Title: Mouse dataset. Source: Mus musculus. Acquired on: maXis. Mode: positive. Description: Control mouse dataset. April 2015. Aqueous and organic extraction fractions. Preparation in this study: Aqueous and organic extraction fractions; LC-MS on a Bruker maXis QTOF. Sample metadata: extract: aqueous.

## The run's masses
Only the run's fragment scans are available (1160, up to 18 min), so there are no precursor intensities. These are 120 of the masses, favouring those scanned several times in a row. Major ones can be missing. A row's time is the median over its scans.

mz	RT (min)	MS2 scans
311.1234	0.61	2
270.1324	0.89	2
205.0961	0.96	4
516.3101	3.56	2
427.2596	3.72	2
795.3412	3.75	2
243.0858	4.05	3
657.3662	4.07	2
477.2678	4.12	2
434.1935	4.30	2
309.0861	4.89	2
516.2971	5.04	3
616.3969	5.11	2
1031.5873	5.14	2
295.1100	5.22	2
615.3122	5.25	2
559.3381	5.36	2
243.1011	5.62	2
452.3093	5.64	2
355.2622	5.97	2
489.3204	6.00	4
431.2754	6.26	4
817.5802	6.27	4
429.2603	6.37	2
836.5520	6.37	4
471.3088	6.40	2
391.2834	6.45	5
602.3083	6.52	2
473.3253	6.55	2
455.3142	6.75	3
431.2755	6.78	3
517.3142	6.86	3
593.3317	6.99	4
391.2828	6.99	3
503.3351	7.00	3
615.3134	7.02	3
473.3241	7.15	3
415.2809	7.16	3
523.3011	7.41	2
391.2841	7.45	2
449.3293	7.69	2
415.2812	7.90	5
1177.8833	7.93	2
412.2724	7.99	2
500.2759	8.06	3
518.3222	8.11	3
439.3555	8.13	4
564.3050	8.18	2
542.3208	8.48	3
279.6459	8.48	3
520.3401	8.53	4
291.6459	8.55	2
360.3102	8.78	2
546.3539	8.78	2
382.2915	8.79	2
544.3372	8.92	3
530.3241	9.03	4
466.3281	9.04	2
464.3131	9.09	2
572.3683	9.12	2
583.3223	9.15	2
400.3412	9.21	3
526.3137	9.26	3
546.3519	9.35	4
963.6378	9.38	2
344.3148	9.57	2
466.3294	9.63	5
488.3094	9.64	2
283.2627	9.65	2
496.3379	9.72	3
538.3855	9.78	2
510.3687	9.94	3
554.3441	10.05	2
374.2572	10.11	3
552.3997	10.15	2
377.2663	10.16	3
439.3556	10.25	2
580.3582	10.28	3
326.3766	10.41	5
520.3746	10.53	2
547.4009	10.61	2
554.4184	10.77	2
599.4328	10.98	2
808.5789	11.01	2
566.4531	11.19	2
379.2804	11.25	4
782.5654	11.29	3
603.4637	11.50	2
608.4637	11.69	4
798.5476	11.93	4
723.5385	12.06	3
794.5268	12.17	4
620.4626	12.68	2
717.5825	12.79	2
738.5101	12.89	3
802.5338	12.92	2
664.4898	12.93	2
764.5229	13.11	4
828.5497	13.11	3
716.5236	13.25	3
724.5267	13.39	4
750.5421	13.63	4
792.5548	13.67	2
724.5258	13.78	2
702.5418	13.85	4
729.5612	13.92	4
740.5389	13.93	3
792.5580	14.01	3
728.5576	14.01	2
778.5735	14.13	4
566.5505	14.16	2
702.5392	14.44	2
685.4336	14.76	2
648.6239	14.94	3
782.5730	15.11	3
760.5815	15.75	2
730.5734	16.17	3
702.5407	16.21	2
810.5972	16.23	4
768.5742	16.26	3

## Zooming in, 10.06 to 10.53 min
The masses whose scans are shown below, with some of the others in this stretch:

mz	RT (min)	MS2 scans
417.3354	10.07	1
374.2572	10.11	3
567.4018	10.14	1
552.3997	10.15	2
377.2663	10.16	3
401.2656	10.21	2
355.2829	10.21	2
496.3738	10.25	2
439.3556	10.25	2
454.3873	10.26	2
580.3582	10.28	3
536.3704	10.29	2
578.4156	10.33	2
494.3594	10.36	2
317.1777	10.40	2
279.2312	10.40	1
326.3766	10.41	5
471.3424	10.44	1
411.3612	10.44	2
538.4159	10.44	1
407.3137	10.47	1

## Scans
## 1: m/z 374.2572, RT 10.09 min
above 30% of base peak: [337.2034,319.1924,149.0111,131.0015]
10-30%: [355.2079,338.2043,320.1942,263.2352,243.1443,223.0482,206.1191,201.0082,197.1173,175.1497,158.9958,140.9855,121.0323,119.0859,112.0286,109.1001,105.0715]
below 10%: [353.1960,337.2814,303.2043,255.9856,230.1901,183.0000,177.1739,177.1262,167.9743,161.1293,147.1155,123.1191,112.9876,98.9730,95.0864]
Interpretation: Fragments with one fitting formula: 119.0859 C9H11+, 109.1001 C8H13+.

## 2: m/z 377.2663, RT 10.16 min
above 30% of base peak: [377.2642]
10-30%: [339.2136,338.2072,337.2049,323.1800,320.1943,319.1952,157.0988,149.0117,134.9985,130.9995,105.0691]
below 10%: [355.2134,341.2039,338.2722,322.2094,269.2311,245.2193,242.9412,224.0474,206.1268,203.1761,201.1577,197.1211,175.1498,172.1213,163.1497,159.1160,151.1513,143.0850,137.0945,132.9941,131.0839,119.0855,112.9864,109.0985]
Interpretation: Fragments with one fitting formula: 159.1160 C12H15+, 143.0850 C11H11+, 119.0855 C9H11+, 105.0691 C8H9+.

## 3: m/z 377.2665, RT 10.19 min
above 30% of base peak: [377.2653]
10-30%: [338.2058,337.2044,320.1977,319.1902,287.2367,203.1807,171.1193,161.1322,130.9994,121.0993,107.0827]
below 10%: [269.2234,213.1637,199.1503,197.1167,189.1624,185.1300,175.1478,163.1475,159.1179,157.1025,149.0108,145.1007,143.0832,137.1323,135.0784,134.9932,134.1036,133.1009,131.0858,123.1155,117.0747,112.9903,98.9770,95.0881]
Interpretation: Composition C21H38NaO4+; not identified further. This ion alone may not settle the call.

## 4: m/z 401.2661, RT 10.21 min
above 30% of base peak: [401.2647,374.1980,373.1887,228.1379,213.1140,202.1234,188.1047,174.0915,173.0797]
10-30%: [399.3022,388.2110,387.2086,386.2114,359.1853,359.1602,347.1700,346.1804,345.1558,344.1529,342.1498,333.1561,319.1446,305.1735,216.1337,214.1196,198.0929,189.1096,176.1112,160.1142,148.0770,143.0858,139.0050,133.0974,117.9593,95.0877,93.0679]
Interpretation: Best ion formula, uncertain: C25H37O4+. A better scan would help confirm this. Much of the strong signal is not assigned to this ion.

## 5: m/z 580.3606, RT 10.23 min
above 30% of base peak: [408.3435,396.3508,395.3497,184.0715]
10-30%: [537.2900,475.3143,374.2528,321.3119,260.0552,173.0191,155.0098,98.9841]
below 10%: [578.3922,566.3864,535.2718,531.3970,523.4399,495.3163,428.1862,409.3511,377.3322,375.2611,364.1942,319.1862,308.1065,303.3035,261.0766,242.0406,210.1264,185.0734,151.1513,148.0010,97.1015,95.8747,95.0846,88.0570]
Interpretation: A weak lead: LPS 22:1, C28H54NO9P, [M+H]+. Estimated probability 0.63.
Fragment ions: 475.3143 C25H48O6P+ loss of C3H7NO3; 408.3435 C25H46NO3+ loss of C3H9O6P; 395.3497 C25H47O3+ loss of C3H8NO6P; 374.2528 C19H36NO6+; 303.3035 C22H39+; 261.0766 C14H13O5+; 242.0406 C6H13NO7P+; 210.1264 C15H16N+; 155.0098 C3H8O5P+; 98.9841 H4O4P+; 97.1015 C7H13+; 95.0846 C7H11+

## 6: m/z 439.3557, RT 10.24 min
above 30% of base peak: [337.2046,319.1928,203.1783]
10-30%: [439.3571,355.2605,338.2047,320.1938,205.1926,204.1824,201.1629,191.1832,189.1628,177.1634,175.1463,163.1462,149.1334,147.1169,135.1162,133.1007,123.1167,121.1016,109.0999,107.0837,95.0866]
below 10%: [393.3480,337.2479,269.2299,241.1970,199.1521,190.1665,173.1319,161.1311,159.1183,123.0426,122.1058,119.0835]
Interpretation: Composition C30H47O2+; not identified further. Much of the strong signal is not assigned to this ion.

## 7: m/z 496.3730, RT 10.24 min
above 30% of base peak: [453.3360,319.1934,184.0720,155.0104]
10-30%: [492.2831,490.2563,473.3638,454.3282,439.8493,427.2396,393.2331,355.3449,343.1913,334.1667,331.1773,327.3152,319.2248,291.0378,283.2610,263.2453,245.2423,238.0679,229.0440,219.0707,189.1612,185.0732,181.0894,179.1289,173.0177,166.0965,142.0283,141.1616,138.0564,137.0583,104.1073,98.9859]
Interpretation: Best ion formula, uncertain: C25H55NO6P+. A better scan would help confirm this.

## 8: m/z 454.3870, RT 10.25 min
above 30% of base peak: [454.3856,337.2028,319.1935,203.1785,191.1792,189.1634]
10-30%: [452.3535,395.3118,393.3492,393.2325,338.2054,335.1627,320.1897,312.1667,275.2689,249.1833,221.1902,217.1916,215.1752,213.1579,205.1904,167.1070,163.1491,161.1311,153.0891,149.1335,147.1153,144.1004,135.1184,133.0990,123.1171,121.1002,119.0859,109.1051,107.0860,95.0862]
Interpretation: Losses from the precursor: C3H9N to 395.3118. Fragments with one fitting formula: 123.1171 C9H15+, 121.1002 C9H13+, 119.0859 C9H11+, 107.0860 C8H11+, 95.0862 C7H11+.

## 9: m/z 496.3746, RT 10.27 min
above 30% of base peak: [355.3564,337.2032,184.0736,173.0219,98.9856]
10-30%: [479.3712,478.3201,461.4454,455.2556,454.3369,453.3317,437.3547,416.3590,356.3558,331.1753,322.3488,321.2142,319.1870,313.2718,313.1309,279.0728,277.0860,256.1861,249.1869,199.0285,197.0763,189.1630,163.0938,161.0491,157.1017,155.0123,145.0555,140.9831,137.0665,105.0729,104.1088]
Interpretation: Composition C25H55NO6P+; not identified further.

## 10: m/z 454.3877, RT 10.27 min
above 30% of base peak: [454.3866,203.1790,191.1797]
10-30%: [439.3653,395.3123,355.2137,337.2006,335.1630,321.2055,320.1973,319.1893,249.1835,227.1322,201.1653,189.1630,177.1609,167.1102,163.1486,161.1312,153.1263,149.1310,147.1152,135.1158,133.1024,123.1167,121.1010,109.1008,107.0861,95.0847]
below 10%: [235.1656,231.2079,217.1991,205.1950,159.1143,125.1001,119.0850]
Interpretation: Best ion formula, uncertain: C27H52NO4+. Estimated probability 0.52.
Fragment ions: 454.3866 C27H52NO4+ (precursor); 395.3123 C24H43O4+ loss of C3H9N; 249.1835 C16H25O2+; 205.1950 C15H25+; 203.1790 C15H23+; 191.1797 C14H23+; 189.1630 C14H21+; 163.1486 C12H19+; 161.1312 C12H17+; 153.1263 C10H17O+; 135.1158 C10H15+; 123.1167 C9H15+; 121.1010 C9H13+; 119.0850 C9H11+; 109.1008 C8H13+; 107.0861 C8H11+; 95.0847 C7H11+

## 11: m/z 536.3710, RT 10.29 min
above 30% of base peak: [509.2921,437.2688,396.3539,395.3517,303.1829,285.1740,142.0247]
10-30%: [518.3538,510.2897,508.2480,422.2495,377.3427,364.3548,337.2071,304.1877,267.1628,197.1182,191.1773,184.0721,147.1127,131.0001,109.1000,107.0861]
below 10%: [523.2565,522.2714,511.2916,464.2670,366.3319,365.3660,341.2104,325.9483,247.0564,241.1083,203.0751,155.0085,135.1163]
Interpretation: Best ion formula, uncertain: C27H55NO7P+.

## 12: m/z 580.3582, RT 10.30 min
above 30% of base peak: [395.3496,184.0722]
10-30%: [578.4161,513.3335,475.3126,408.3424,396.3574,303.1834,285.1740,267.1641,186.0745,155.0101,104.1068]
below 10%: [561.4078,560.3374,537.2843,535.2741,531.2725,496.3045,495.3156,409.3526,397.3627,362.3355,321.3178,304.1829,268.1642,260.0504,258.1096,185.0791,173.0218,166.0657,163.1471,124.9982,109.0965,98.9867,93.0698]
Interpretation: A weak lead: LPS 22:1, C28H54NO9P, [M+H]+. Estimated probability 0.66.
Fragment ions: 496.3045 C23H47NO8P+ loss of C5H8O; 395.3496 C25H47O3+ loss of C3H8NO6P; 303.1834 C18H25NO3+•; 258.1096 C8H21NO6P+; 166.0657 C12H8N+; 163.1471 C12H19+; 155.0101 C3H8O5P+; 104.1068 C5H14NO+; 93.0698 C7H9+

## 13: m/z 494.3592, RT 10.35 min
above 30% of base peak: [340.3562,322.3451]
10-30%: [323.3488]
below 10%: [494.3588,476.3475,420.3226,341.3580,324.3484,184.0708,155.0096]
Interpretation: C25H52NO6P, [M+H]+: LPE O-20:1 or an isomer (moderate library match). Double-bond position and branching are not determined.
Fragment ions: 494.3588 C25H53NO6P+ (precursor); 476.3475 C25H51NO5P+ loss of H2O; 420.3226 C22H47NO4P+ loss of C3H6O2; 340.3562 C22H46NO+ loss of C3H7O5P; 322.3451 C22H44N+ loss of C3H9O6P; 155.0096 C3H8O5P+

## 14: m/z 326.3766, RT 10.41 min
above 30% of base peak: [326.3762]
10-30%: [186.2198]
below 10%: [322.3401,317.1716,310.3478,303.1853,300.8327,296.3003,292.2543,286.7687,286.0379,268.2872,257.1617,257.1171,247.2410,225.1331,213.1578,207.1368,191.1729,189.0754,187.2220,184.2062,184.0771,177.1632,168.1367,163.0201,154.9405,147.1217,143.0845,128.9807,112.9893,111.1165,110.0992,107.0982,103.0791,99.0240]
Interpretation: Best ion formula, uncertain: C22H48N+.

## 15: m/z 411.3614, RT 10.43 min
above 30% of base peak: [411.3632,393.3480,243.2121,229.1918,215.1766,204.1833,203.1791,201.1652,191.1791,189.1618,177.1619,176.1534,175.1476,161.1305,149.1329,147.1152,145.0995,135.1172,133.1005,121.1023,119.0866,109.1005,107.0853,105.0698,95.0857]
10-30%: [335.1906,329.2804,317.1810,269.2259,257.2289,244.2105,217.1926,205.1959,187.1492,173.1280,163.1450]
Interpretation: Ion C29H47O+, likely [M+H]+ of C29H46O; structure open.

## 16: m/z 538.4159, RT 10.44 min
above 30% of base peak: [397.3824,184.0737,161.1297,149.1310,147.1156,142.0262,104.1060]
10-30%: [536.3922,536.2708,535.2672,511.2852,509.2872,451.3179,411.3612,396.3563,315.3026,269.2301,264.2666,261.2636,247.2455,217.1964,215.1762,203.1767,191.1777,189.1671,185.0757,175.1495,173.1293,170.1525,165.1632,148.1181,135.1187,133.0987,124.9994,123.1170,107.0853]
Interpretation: Fragments with one fitting formula: 165.1632 C12H21+, 123.1170 C9H15+, 107.0853 C8H11+, 104.1060 C5H14NO+. Possible markers: 104.1060 (choline).

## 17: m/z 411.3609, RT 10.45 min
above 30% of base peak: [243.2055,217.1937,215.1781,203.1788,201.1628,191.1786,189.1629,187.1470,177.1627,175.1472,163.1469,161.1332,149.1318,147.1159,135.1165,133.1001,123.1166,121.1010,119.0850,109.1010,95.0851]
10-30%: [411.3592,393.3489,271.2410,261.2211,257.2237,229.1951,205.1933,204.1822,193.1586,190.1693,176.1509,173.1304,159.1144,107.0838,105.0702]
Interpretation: Ion C29H47O+, likely [M+H]+ of C29H46O; structure open. Estimated probability 0.83. Likely class: Prenol lipids.
Chance of each structure for C29H46O [M+H]+: CC1(C)CCC2CCC3(C)C(=CCC4C5(C)CCC(=O)C(C)(C)C5CCC43C)C2C1 0.29; CC1CCC2(C)CCC3(C)C(=CCC4C5(C)CCC(=O)C(C)C5CCC43C)C2C1C 0.03; something else 0.68
Fragment ions: 411.3592 C29H47O+ (precursor); 393.3489 C29H45+ loss of H2O; 271.2410 C20H31+ loss of C9H16O; 261.2211 C18H29O+ loss of C11H18; 229.1951 C17H25+ loss of C12H22O; 217.1937 C16H25+ loss of C13H22O; 215.1781 C16H23+ loss of C13H24O; 205.1933 C15H25+; 203.1788 C15H23+; 201.1628 C15H21+; 193.1586 C13H21O+; 191.1786 C14H23+; 189.1629 C14H21+; 187.1470 C14H19+; 177.1627 C13H21+; 175.1472 C13H19+; 163.1469 C12H19+; 149.1318 C11H17+; 147.1159 C11H15+; 135.1165 C10H15+; 133.1001 C10H13+; 123.1166 C9H15+; 121.1010 C9H13+; 119.0850 C9H11+; 109.1010 C8H13+; 105.0702 C8H9+; 95.0851 C7H11+

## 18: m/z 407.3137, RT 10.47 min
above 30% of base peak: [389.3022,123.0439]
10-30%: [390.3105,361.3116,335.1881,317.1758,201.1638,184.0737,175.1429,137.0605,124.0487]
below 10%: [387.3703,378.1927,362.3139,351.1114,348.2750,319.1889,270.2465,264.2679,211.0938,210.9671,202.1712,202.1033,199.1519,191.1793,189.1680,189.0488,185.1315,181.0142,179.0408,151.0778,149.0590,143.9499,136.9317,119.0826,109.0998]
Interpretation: Composition C25H43O4+; not identified further. Estimated probability 0.98.
Fragment ions: 390.3105 C25H42O3+•; 389.3022 C25H41O3+ loss of H2O; 361.3116 C24H41O2+ loss of CH2O2; 201.1638 C15H21+; 191.1793 C14H23+; 185.1315 C14H17+; 149.0590 C9H9O2+; 123.0439 C7H7O2+

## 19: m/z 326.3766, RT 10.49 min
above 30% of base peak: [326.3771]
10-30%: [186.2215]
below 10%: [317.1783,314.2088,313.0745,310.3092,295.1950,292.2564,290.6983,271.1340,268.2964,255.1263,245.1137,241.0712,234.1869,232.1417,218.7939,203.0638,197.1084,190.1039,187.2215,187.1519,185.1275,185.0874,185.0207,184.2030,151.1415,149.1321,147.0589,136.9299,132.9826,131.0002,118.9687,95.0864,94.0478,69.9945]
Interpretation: Tentatively Didecyl-dimethylammonium, CCCCCCCCCC[N+](C)(C)CCCCCCCCCC or a related isomer (C22H48N, [M]+).

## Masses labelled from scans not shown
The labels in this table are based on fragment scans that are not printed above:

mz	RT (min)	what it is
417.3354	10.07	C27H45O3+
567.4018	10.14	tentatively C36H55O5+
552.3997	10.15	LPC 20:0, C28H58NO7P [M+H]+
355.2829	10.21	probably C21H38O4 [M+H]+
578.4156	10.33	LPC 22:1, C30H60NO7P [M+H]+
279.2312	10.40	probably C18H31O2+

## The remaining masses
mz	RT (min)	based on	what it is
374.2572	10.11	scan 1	unknown
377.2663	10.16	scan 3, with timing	probably [M+Na]+ of the molecule that gives 355.2829 (C21H38O4)
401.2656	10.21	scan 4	tentatively C25H37O4+ (the spectrum may be mixed)
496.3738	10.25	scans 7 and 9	tentatively C25H55NO6P+
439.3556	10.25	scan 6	probably C30H47O2+ (the spectrum may be mixed)
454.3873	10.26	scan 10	tentatively C27H52NO4+
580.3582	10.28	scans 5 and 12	tentatively LPS 22:1, C28H54NO9P [M+H]+
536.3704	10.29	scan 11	tentatively C27H55NO7P+
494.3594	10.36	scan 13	tentatively LPE O-20:1 or an isomer, C25H52NO6P [M+H]+
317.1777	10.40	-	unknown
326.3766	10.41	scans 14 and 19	tentatively Didecyl-dimethylammonium or an isomer, C22H48N [M]+, usually a lab contaminant
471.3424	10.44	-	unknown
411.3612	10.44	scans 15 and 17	probably C29H46O [M+H]+
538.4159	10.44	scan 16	unknown
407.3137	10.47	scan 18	C25H43O4+

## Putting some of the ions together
- At 10.21 min, 2 masses probably come from one molecule, C21H38O4: 355.2829 [M+H]+ and 377.2663 [M+Na]+.